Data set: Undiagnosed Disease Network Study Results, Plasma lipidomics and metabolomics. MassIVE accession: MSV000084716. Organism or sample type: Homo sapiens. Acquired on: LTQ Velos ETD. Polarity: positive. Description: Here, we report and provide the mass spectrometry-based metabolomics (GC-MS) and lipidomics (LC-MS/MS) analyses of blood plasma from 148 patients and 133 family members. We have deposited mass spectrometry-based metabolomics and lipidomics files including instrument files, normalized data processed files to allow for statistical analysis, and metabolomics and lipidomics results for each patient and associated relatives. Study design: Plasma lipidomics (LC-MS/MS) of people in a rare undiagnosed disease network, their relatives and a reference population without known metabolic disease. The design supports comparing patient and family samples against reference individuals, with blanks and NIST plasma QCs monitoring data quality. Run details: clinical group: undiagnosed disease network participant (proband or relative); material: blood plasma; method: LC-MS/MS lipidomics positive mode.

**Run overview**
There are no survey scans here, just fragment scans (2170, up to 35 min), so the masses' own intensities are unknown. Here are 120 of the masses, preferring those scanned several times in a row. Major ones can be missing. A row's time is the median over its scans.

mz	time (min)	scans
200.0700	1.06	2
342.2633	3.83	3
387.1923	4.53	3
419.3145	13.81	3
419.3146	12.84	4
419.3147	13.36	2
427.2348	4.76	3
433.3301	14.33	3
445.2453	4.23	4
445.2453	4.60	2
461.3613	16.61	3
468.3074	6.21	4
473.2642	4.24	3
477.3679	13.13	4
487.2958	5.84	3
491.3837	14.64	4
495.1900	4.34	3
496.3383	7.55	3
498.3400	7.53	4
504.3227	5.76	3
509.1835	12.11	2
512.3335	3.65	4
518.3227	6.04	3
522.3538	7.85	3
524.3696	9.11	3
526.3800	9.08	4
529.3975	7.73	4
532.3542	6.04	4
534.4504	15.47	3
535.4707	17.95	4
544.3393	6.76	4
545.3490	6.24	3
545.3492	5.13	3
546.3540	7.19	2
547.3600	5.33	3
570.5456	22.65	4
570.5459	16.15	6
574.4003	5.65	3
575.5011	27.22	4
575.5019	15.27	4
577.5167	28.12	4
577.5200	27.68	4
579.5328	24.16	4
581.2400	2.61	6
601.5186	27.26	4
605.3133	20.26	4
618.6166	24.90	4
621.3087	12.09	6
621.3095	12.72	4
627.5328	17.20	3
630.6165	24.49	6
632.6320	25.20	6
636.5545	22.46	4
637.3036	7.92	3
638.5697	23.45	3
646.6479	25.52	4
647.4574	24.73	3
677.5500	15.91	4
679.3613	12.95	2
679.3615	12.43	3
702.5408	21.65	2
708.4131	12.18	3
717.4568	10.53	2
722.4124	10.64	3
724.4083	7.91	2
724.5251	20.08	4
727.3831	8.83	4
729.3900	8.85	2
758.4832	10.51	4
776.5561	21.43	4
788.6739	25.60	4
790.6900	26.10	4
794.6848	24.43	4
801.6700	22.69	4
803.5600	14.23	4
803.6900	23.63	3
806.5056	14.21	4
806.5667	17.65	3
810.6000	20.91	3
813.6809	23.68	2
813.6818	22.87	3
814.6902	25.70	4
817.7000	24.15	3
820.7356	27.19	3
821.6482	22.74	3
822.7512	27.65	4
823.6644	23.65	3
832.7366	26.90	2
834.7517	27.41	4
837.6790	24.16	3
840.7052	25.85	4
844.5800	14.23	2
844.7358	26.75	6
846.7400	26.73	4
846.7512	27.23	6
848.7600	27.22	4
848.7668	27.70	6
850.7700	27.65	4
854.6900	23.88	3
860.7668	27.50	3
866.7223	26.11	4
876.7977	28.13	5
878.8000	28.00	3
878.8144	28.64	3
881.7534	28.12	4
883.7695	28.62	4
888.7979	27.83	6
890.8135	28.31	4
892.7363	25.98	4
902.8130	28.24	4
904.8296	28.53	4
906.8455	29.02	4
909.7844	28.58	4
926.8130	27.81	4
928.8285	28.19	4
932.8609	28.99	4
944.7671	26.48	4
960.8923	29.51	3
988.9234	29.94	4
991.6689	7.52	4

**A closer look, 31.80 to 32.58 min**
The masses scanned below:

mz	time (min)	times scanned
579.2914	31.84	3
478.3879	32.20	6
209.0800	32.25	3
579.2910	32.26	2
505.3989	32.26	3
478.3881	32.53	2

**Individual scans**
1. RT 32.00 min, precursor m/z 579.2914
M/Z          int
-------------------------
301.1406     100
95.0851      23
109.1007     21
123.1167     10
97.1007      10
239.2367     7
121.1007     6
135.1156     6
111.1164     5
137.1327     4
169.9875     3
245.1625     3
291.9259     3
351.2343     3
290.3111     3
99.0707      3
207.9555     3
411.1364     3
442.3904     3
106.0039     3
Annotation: Ion formula probably C32H44NaO8+.
Peak formulas, by exact mass: 95.0851 C7H11+; 97.1007 C7H13+; 109.1007 C8H13+; 111.1164 C8H15+; 121.1007 C9H13+; 123.1167 C9H15+; 135.1156 C10H15+; 137.1327 C10H17+; 239.2367 C16H31O+; 301.1406 C16H22NaO4+

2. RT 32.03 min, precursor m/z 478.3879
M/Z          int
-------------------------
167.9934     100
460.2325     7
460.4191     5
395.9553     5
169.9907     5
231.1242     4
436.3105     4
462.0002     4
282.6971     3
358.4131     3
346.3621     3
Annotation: Ion formula probably C29H52NO4+. A better scan would help confirm this. Some main peaks are unassigned, so the spectrum may be mixed.

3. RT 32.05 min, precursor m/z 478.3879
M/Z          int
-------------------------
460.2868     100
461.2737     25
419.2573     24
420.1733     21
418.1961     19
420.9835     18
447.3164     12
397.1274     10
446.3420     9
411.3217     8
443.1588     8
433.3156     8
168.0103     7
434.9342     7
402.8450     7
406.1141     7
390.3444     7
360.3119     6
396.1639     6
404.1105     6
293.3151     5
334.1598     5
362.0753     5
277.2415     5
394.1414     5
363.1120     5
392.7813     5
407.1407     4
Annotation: Ion formula probably C29H52NO4+. A better scan would help confirm this. Some main peaks are unassigned, so the spectrum may be mixed.

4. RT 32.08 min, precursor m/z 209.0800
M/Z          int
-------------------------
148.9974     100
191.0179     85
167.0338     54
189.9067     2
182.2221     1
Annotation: Reads as calcium adduct ion (CaC5H17N2O4+). A better scan would help confirm this.

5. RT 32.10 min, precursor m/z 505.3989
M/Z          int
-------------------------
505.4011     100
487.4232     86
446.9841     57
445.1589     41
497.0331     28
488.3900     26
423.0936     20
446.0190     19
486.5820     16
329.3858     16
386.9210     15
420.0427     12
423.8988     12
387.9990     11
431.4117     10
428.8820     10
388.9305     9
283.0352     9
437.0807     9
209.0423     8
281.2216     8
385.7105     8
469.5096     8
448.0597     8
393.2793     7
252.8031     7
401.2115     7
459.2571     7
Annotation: Ion formula probably C30H53N2O4+. A better scan would help confirm this.

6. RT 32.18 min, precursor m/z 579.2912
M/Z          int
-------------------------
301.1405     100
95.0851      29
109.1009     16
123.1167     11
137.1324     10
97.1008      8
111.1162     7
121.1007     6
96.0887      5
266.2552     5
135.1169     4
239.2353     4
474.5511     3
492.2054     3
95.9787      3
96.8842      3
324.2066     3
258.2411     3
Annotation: Ion formula probably C32H44NaO8+.
Peak formulas, by exact mass: 95.0851 C7H11+; 97.1008 C7H13+; 109.1009 C8H13+; 111.1162 C8H15+; 121.1007 C9H13+; 123.1167 C9H15+; 135.1169 C10H15+; 137.1324 C10H17+; 301.1405 C16H22NaO4+

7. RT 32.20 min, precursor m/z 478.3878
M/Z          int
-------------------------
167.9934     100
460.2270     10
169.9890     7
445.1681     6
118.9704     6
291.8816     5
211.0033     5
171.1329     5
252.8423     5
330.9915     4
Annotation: Ion formula probably C29H52NO4+. A better scan would help confirm this. Some main peaks are unassigned, so the spectrum may be mixed.

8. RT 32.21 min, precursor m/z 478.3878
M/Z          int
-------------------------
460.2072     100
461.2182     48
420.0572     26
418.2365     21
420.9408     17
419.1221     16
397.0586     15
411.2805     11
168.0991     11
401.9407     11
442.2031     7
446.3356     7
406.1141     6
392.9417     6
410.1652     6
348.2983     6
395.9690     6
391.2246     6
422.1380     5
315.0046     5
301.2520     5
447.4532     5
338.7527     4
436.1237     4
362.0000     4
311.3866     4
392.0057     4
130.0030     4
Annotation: Ion formula probably C29H52NO4+. A better scan would help confirm this. Some main peaks are unassigned, so the spectrum may be mixed.

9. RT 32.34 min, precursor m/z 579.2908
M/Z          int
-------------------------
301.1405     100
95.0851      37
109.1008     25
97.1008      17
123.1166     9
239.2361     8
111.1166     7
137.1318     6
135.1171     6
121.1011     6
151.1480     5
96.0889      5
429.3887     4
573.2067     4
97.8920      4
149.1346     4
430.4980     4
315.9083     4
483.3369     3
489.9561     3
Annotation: Ion formula probably C32H44NaO8+.
Peak formulas, by exact mass: 95.0851 C7H11+; 97.1008 C7H13+; 109.1008 C8H13+; 111.1166 C8H15+; 121.1011 C9H13+; 123.1166 C9H15+; 135.1171 C10H15+; 137.1318 C10H17+; 151.1480 C11H19+; 239.2361 C16H31O+; 301.1405 C16H22NaO4+

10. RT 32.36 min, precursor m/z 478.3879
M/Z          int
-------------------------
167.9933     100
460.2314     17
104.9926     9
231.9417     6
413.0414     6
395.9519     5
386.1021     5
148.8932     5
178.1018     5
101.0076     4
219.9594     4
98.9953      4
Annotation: Ion formula probably C29H52NO4+. A better scan would help confirm this. Some main peaks are unassigned, so the spectrum may be mixed.

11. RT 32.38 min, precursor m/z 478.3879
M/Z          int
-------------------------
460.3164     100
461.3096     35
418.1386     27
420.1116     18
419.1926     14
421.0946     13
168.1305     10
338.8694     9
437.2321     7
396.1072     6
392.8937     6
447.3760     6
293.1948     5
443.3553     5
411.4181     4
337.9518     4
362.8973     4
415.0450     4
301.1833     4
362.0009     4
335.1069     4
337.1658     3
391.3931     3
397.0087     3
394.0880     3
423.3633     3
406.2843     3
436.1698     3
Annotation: Ion formula probably C29H52NO4+. A better scan would help confirm this. Some main peaks are unassigned, so the spectrum may be mixed.

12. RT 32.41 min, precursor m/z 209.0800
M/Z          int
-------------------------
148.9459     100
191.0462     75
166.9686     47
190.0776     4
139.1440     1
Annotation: Composition C11H13O4+; not identified further. A better scan would help confirm this. Some main peaks are unassigned, so the spectrum may be mixed.

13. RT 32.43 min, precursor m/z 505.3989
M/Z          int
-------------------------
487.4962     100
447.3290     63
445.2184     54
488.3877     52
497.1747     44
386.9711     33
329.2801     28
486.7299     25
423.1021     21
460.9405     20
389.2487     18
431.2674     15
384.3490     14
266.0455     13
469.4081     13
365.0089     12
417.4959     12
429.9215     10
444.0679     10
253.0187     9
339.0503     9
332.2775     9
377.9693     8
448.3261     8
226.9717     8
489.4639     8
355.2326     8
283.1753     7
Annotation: Ion formula probably C30H53N2O4+. A better scan would help confirm this. Some main peaks are unassigned, so the spectrum may be mixed.

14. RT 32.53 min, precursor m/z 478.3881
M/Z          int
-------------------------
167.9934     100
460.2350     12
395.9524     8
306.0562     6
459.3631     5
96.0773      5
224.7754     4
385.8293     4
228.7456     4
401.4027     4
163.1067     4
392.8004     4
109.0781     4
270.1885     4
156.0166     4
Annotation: Ion formula probably C29H52NO4+. A better scan would help confirm this. Some main peaks are unassigned, so the spectrum may be mixed.

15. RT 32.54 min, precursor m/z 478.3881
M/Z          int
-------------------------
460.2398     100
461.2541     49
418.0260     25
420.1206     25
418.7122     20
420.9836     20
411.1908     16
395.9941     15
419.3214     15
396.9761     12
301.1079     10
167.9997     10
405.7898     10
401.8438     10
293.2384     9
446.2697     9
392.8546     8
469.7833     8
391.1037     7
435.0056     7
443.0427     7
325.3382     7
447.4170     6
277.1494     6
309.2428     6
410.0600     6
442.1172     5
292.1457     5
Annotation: Ion formula probably C29H52NO4+. Some main peaks are unassigned, so the spectrum may be mixed.

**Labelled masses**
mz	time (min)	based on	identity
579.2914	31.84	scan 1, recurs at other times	tentatively C32H44NaO8+ (perhaps background, or a peak's tail)
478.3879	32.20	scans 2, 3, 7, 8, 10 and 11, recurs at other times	tentatively C29H52NO4+ (the spectrum may be mixed) (perhaps background, or a peak's tail)
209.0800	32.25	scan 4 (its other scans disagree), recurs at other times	probably a calcium adduct ion (perhaps background, or a peak's tail)
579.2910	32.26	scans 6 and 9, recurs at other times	tentatively C32H44NaO8+ (perhaps background, or a peak's tail)
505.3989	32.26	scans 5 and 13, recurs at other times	tentatively C30H53N2O4+ (perhaps background, or a peak's tail)
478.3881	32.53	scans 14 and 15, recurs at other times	tentatively C29H52NO4+ (the spectrum may be mixed) (perhaps background, or a peak's tail)